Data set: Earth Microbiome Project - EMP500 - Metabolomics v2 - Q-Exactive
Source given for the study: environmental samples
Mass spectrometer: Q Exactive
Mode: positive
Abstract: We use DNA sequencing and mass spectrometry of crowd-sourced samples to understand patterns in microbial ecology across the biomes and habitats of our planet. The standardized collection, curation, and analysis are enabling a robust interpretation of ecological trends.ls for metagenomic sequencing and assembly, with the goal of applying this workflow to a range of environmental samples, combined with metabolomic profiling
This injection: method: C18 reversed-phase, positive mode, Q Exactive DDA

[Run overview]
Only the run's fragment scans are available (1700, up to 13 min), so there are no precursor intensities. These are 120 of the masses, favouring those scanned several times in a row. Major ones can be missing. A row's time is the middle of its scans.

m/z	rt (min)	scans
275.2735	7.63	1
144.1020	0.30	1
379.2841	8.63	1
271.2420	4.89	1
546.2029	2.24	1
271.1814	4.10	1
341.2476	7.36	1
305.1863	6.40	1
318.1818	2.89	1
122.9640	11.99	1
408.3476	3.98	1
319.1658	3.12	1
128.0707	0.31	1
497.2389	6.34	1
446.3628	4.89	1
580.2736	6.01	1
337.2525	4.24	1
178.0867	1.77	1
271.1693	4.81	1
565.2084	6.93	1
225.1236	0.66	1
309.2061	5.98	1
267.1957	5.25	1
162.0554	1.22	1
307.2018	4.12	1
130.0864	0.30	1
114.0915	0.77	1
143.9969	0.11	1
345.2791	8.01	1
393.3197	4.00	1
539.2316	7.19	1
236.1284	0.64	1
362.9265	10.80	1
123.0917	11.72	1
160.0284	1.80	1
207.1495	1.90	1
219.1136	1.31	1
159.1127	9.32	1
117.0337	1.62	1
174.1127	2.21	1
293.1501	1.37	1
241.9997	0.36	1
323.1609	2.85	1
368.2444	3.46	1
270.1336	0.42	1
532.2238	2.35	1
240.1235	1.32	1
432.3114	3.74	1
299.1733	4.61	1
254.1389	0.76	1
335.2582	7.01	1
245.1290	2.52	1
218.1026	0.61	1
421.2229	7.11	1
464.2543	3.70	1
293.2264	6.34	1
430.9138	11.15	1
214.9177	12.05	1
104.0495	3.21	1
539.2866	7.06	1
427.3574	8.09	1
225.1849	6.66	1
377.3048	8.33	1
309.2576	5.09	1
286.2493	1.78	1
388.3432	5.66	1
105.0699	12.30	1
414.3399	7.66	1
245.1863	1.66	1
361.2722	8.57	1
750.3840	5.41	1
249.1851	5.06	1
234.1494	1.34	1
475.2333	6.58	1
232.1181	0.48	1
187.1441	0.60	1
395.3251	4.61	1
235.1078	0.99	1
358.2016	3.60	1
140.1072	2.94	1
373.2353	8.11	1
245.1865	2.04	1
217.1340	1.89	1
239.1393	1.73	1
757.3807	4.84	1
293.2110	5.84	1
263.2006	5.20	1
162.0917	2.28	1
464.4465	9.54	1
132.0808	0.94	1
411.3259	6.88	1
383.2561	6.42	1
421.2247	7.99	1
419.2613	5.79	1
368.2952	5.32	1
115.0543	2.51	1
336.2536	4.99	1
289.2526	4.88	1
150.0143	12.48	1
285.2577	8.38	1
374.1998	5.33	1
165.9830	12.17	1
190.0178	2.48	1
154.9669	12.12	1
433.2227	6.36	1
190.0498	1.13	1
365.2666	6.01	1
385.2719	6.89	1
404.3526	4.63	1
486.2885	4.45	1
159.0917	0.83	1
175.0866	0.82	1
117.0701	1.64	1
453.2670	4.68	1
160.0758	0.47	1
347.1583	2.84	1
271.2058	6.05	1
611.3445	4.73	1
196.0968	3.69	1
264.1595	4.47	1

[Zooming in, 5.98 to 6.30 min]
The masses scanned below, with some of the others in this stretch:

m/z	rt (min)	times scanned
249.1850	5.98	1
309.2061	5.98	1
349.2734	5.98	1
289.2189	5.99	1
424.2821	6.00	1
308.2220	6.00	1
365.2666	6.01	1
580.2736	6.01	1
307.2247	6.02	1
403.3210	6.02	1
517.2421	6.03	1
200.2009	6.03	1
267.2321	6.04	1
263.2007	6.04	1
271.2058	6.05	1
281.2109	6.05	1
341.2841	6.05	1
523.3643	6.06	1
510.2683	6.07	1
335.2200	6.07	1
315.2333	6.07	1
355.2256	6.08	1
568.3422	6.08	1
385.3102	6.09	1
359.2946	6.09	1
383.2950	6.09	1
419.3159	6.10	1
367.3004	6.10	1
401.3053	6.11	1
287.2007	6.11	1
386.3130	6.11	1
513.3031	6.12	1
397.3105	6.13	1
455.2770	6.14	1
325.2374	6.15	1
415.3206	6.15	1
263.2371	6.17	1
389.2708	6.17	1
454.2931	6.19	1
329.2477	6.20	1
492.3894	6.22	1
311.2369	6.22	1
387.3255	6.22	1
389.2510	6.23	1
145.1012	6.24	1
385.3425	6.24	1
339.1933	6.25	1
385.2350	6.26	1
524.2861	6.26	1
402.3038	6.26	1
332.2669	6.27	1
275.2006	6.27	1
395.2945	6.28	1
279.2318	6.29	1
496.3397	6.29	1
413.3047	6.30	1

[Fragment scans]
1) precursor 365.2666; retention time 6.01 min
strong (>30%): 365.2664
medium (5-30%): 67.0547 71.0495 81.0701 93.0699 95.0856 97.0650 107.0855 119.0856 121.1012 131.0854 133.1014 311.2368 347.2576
C20H38NaO4+; most likely C20H38O4 as [M+Na]+. No structure assigned. This scan alone may not settle the call.
Peaks: m/z 67.0547 C5H7+; m/z 71.0495 C4H7O+; m/z 81.0701 C6H9+; m/z 93.0699 C7H9+; m/z 95.0856 C7H11+; m/z 97.0650 C6H9O+; m/z 107.0855 C8H11+; m/z 119.0856 C9H11+; m/z 131.0854 C10H11+; m/z 133.1014 C10H13+; m/z 365.2664 C20H38NaO4+ (precursor)
Possible structures for C20H38O4 [M+Na]+ (probability): 12-acetyloxyoctadecanoic acid, CCCCCCC(CCCCCCCCCCC(=O)O)OC(C)=O 0.10; 9-acetyloxyoctadecanoic acid, CCCCCCCCCC(CCCCCCCC(=O)O)OC(C)=O 0.06; 8-acetyloxyoctadecanoic acid, CCCCCCCCCCC(CCCCCCC(=O)O)OC(C)=O 0.04; 10-acetyloxyoctadecanoic acid, CCCCCCCCC(CCCCCCCCC(=O)O)OC(C)=O 0.03; something else 0.77

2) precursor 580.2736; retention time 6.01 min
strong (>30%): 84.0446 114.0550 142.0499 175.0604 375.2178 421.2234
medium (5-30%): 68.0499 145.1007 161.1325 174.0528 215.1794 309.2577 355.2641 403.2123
Ranked ion formulas (unconfirmed): C27H43NNaO11+, score 0.09. By mass alone: 161.1325 C12H17+, 145.1007 C11H13+, 142.0499 C6H8NO3+, 114.0550 C5H8NO2+, 84.0446 C4H6NO+, 68.0499 C4H6N+. Possible markers: 84.0446 (glutamate or glutamine fragment).

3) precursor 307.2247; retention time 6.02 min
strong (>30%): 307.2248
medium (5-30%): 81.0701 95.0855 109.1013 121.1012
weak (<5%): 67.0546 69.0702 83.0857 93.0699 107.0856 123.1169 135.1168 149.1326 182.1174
Tentative composition C17H32NaO3+.
Peaks: m/z 67.0546 C5H7+; m/z 69.0702 C5H9+; m/z 81.0701 C6H9+; m/z 83.0857 C6H11+; m/z 93.0699 C7H9+; m/z 95.0855 C7H11+; m/z 107.0856 C8H11+; m/z 109.1013 C8H13+; m/z 123.1169 C9H15+; m/z 135.1168 C10H15+; m/z 149.1326 C11H17+; m/z 307.2248 C17H32NaO3+ (precursor)

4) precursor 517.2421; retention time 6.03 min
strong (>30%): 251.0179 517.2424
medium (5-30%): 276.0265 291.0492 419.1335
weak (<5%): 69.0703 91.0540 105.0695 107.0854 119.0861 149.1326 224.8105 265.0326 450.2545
Ranked ion formulas (unconfirmed): C28H37O9+, score 0.16. By mass alone: 149.1326 C11H17+, 119.0861 C9H11+, 107.0854 C8H11+, 105.0695 C8H9+, 91.0540 C7H7+, 69.0703 C5H9+.

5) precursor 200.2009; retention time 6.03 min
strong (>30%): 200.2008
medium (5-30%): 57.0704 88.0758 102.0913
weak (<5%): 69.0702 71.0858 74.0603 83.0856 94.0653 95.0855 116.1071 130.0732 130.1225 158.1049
Likely Dodecanamide, CCCCCCCCCCCC(N)=O or a close isomer (C12H25NO, [M+H]+). Likely class: Fatty Acyls.
Peaks: m/z 57.0704 C4H9+; m/z 69.0702 C5H9+; m/z 71.0858 C5H11+; m/z 74.0603 C3H8NO+; m/z 83.0856 C6H11+; m/z 88.0758 C4H10NO+; m/z 95.0855 C7H11+; m/z 102.0913 C5H12NO+ (C7H14 lost); m/z 116.1071 C6H14NO+ (C6H12 lost); m/z 130.1225 C7H16NO+ (C5H10 lost); m/z 200.2008 C12H26NO+ (precursor)

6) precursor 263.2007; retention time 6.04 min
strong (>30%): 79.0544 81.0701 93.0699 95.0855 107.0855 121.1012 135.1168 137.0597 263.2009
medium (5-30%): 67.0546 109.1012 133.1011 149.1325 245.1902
Tentatively the lipid FA 17:3;O (C17H28O3, [M+H-H2O]+).
Peaks: m/z 67.0546 C5H7+; m/z 79.0544 C6H7+; m/z 81.0701 C6H9+; m/z 93.0699 C7H9+; m/z 95.0855 C7H11+; m/z 107.0855 C8H11+; m/z 109.1012 C8H13+; m/z 133.1011 C10H13+; m/z 135.1168 C10H15+; m/z 137.0597 C8H9O2+; m/z 149.1325 C11H17+; m/z 245.1902 C17H25O+ (H2O lost); m/z 263.2009 C17H27O2+ (precursor)

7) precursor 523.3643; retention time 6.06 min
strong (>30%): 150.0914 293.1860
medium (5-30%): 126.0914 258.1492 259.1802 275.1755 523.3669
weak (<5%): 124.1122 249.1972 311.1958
Tentative composition C30H51O7+. This scan alone may not settle the call. Some main peaks are unassigned, so the spectrum may be mixed.

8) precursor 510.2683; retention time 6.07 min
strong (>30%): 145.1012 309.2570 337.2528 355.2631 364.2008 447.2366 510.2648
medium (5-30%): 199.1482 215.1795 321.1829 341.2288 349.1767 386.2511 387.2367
C28H34F2N5O2+ fits the precursor's mass; [M+H]+ of C28H33F2N5O2. Structure not assigned.
Peaks: m/z 145.1012 C11H13+; m/z 199.1482 C15H19+; m/z 215.1795 C16H23+; m/z 309.2570 C23H33+; m/z 321.1829 C20H23N3O+•; m/z 337.2528 C24H33O+; m/z 349.1767 C24H23F2+; m/z 355.2631 C22H33N3O+•; m/z 364.2008 C25H26F2+•; m/z 447.2366 C27H29F2N4+ (CH5NO2 lost); m/z 510.2648 C28H34F2N5O2+ (precursor)

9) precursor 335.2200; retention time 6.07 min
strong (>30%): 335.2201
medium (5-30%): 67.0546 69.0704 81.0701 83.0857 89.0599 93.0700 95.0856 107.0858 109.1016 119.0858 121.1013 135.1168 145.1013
Tentative composition C18H32NaO4+. This scan alone may not settle the call.
Peaks: m/z 67.0546 C5H7+; m/z 69.0704 C5H9+; m/z 81.0701 C6H9+; m/z 83.0857 C6H11+; m/z 93.0700 C7H9+; m/z 95.0856 C7H11+; m/z 107.0858 C8H11+; m/z 109.1016 C8H13+; m/z 119.0858 C9H11+; m/z 135.1168 C10H15+; m/z 145.1013 C11H13+; m/z 335.2201 C18H32NaO4+ (precursor)

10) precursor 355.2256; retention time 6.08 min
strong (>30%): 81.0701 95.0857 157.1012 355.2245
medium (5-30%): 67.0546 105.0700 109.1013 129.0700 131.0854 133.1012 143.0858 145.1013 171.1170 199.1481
Tentative composition C21H32NaO3+.
Peaks: m/z 67.0546 C5H7+; m/z 81.0701 C6H9+; m/z 95.0857 C7H11+; m/z 105.0700 C8H9+; m/z 109.1013 C8H13+; m/z 129.0700 C10H9+; m/z 131.0854 C10H11+; m/z 133.1012 C10H13+; m/z 143.0858 C11H11+; m/z 145.1013 C11H13+; m/z 157.1012 C12H13+; m/z 171.1170 C13H15+; m/z 199.1481 C15H19+; m/z 355.2245 C21H32NaO3+ (precursor)

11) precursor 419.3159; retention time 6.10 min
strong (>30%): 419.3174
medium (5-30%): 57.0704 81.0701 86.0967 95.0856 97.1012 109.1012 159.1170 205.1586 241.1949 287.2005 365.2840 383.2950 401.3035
Neutral losses: 2 H2O to 383.2950, 3 H2O to 365.2840. By mass alone: 159.1170 C12H15+, 109.1012 C8H13+, 97.1012 C7H13+, 95.0856 C7H11+, 86.0967 C5H12N+, 81.0701 C6H9+, 57.0704 C4H9+. Possible markers: 86.0967 (leucine or isoleucine immonium).

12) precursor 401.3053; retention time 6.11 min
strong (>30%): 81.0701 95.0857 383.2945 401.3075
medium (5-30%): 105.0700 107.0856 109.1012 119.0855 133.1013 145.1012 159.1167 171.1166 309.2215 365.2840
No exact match. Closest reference: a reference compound, CCOC(=O)CCC(C)C1CCC2C3CCC4CC(O)CCC4(C)C3CC(O)C12C ([M+H-H2O]+ 403.3207), shifted by -2.0157 (-H2). Ion formula C26H41O3+. Treat the relationship as a lead only.
Peaks: m/z 81.0701 C6H9+; m/z 95.0857 C7H11+; m/z 105.0700 C8H9+; m/z 107.0856 C8H11+; m/z 109.1012 C8H13+; m/z 119.0855 C9H11+; m/z 133.1013 C10H13+; m/z 145.1012 C11H13+; m/z 159.1167 C12H15+; m/z 171.1166 C13H15+; m/z 383.2945 C26H39O2+ (H2O lost); m/z 401.3075 C26H41O3+ (precursor)

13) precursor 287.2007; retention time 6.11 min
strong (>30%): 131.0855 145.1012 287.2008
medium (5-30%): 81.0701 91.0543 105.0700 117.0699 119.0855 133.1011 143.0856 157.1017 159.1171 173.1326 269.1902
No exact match. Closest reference: FA 20:5;O ([M+H-H2O]+ 301.2162), shifted by -14.0157 (-CH2). Ion formula C19H27O2+. The formula is firmer than the structure.
Peaks: m/z 81.0701 C6H9+; m/z 91.0543 C7H7+; m/z 105.0700 C8H9+; m/z 117.0699 C9H9+; m/z 119.0855 C9H11+; m/z 131.0855 C10H11+; m/z 133.1011 C10H13+; m/z 143.0856 C11H11+; m/z 145.1012 C11H13+; m/z 157.1017 C12H13+; m/z 159.1171 C12H15+; m/z 173.1326 C13H17+; m/z 269.1902 C19H25O+ (H2O lost); m/z 287.2008 C19H27O2+ (precursor)

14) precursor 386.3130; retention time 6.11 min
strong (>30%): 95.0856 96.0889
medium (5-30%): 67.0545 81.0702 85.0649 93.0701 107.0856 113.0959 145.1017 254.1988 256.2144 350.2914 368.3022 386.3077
Neutral losses: H2O to 368.3022, 2 H2O to 350.2914. By mass alone: 145.1017 C11H13+, 113.0959 C7H13O+, 107.0856 C8H11+, 95.0856 C7H11+, 93.0701 C7H9+, 85.0649 C5H9O+, 81.0702 C6H9+, 67.0545 C5H7+.

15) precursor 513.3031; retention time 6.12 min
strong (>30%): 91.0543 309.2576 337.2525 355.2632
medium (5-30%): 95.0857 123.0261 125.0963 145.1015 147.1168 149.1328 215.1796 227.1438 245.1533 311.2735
Ranked ion formulas (unconfirmed): C31H45O4S+, score 0.21; C25H46NaO9+, score 0.12. By mass alone: 149.1328 C11H17+, 147.1168 C11H15+, 145.1015 C11H13+, 125.0963 C8H13O+, 95.0857 C7H11+, 91.0543 C7H7+. Possible markers: 91.0543 (benzyl or tropylium).

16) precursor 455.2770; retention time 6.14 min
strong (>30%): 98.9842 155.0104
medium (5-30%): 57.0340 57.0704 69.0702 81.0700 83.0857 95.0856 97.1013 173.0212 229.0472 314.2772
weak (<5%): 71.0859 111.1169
C21H44O8P+; most likely C21H43O8P as [M+H]+. No structure assigned. Likely class: Glycerophospholipids.
Peaks: m/z 57.0340 C3H5O+; m/z 57.0704 C4H9+; m/z 69.0702 C5H9+; m/z 71.0859 C5H11+; m/z 81.0700 C6H9+; m/z 83.0857 C6H11+; m/z 95.0856 C7H11+; m/z 97.1013 C7H13+; m/z 98.9842 H4O4P+; m/z 155.0104 C3H8O5P+; m/z 173.0212 C3H10O6P+; m/z 229.0472 C6H14O7P+

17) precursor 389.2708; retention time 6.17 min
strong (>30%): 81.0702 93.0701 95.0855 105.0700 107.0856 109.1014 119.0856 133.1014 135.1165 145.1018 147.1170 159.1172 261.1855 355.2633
By mass alone: 159.1172 C12H15+, 147.1170 C11H15+, 135.1165 C10H15+, 133.1014 C10H13+, 119.0856 C9H11+, 109.1014 C8H13+, 107.0856 C8H11+, 105.0700 C8H9+, 95.0855 C7H11+, 93.0701 C7H9+, 81.0702 C6H9+.

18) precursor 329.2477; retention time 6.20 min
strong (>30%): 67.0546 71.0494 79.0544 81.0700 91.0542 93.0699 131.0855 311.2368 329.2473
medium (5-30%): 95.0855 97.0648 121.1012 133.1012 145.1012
Likely the lipid FA 22:5;O (C22H34O3, [M+H-H2O]+).
Peaks: m/z 67.0546 C5H7+; m/z 71.0494 C4H7O+; m/z 79.0544 C6H7+; m/z 81.0700 C6H9+; m/z 91.0542 C7H7+; m/z 93.0699 C7H9+; m/z 95.0855 C7H11+; m/z 97.0648 C6H9O+; m/z 131.0855 C10H11+; m/z 133.1012 C10H13+; m/z 145.1012 C11H13+; m/z 311.2368 C22H31O+ (H2O lost); m/z 329.2473 C22H33O2+ (precursor)

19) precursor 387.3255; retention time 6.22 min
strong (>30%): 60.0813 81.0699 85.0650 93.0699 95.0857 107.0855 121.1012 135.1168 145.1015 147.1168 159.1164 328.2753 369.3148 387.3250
The ion is C26H43O2+. Likely class: Steroids and steroid derivatives.
Peaks: m/z 81.0699 C6H9+; m/z 85.0650 C5H9O+; m/z 93.0699 C7H9+; m/z 95.0857 C7H11+; m/z 107.0855 C8H11+; m/z 135.1168 C10H15+; m/z 145.1015 C11H13+; m/z 147.1168 C11H15+; m/z 159.1164 C12H15+; m/z 328.2753 C23H36O+•; m/z 369.3148 C26H41O+ (H2O lost); m/z 387.3250 C26H43O2+ (precursor)

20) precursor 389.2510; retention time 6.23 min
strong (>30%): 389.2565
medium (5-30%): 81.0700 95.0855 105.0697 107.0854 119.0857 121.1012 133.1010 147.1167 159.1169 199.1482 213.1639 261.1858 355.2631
Ranked ion formulas (unconfirmed): C24H37O2S+, score 0.15. Neutral losses: H2S to 355.2631. By mass alone: 159.1169 C12H15+, 147.1167 C11H15+, 133.1010 C10H13+, 119.0857 C9H11+, 107.0854 C8H11+, 105.0697 C8H9+, 95.0855 C7H11+, 81.0700 C6H9+.

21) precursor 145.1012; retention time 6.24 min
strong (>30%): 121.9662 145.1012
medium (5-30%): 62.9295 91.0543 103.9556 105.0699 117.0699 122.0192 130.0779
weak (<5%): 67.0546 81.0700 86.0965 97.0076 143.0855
The ion is C11H13+. This scan alone may not settle the call.

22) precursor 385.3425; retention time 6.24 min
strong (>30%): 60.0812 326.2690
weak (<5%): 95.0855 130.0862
Tentative composition C22H45N2O3+.
Peaks: m/z 60.0812 C3H10N+; m/z 326.2690 C19H36NO3+ (C3H9N lost)

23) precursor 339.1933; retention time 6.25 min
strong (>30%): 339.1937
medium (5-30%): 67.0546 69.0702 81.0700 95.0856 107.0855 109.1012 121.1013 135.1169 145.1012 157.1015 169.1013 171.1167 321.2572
C20H28NaO3+; most likely C20H28O3 as [M+Na]+. No structure assigned.
Peaks: m/z 67.0546 C5H7+; m/z 69.0702 C5H9+; m/z 81.0700 C6H9+; m/z 95.0856 C7H11+; m/z 107.0855 C8H11+; m/z 109.1012 C8H13+; m/z 135.1169 C10H15+; m/z 145.1012 C11H13+; m/z 157.1015 C12H13+; m/z 169.1013 C13H13+; m/z 171.1167 C13H15+; m/z 339.1937 C20H28NaO3+ (precursor)
Possible structures for C20H28O3 [M+Na]+ (probability): 5,6-epoxyretinoate, CC(C=CC12OC1(C)CCCC2(C)C)=CC=CC(C)=CC(=O)O 0.19; hydroxyretinoate, CC(C=CC1=C(C)C(O)CCC1(C)C)=CC=CC(C)=CC(=O)O 0.06; something else 0.75

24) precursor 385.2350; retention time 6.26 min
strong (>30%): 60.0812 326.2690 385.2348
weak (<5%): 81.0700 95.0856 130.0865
Tentative composition C22H34NaO4+. This ion alone may not settle the call. Some main peaks are unassigned, so the spectrum may be mixed.

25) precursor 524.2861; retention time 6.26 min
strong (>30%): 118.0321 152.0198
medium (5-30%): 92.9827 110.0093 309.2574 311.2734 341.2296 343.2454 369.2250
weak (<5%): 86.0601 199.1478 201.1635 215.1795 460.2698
Ranked ion formulas (unconfirmed): C28H46NO4S2+, score 0.30.

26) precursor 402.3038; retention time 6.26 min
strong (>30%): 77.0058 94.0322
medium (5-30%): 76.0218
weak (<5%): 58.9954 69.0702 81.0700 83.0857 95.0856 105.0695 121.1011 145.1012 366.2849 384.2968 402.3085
Tentative composition C22H44NO3S+.
Peaks: m/z 76.0218 C2H6NS+; m/z 77.0058 C2H5OS+; m/z 81.0700 C6H9+; m/z 94.0322 C2H8NOS+; m/z 95.0856 C7H11+; m/z 402.3085 C22H44NO3S+ (precursor)

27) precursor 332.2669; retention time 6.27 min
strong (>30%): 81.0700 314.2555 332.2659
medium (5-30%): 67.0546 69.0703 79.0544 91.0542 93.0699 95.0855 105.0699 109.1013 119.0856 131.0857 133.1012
Tentative composition C22H35O2+. The selected precursor is its M+1 isotope peak.

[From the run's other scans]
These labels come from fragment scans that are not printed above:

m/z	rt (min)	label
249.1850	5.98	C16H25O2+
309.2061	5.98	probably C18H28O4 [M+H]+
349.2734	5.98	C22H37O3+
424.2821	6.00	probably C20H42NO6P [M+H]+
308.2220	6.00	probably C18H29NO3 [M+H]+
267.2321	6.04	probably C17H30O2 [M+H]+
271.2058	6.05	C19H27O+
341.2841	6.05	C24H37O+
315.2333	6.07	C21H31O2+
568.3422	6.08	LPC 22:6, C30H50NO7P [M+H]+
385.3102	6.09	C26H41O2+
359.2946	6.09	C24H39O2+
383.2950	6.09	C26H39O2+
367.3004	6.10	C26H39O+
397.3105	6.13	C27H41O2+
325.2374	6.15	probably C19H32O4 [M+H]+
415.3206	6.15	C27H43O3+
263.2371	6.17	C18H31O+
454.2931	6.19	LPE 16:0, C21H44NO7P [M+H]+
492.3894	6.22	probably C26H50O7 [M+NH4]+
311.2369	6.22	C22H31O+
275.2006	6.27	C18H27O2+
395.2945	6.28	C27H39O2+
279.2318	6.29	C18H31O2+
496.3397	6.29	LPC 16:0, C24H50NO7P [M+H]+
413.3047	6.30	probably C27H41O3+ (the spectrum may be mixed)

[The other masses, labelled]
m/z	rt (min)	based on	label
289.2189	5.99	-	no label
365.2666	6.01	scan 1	probably C20H38O4 [M+Na]+
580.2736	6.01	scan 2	no label
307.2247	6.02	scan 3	tentatively C17H32NaO3+
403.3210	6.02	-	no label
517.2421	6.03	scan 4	no label
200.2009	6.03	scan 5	likely Dodecanamide or an isomer, C12H25NO [M+H]+, usually a lab contaminant
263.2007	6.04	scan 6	tentatively FA 17:3;O, C17H28O3 [M+H-H2O]+
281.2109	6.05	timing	probably [M+H]+ of the molecule that gives 263.2007 (tentatively FA 17:3;O)
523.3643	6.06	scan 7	tentatively C30H51O7+ (the spectrum may be mixed)
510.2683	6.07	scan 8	probably C28H33F2N5O2 [M+H]+
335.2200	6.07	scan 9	tentatively C18H32NaO4+
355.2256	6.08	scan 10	tentatively C21H32NaO3+
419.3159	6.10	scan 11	no label
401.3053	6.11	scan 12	C26H41O3+
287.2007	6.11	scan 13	C19H27O2+
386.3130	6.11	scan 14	no label
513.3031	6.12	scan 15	no label
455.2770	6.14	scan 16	probably C21H43O8P [M+H]+
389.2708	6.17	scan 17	no label
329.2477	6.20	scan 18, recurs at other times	likely FA 22:5;O, C22H34O3 [M+H-H2O]+ (perhaps background, or a peak's tail)
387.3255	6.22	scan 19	C26H43O2+
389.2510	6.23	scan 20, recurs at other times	no label (perhaps background, or a peak's tail)
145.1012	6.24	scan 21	probably C11H13+
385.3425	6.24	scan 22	tentatively C22H45N2O3+
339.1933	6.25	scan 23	probably C20H28O3 [M+Na]+
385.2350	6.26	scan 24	tentatively C22H34NaO4+ (the spectrum may be mixed)
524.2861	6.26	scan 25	no label
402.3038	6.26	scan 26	tentatively C22H44NO3S+
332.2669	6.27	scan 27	perhaps an isotope peak of C22H35O2+

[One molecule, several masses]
- At 6.04 min, 2 masses probably come from one molecule, tentatively FA 17:3;O (C17H28O3): 263.2007 [M+H-H2O]+ and 281.2109 [M+H]+.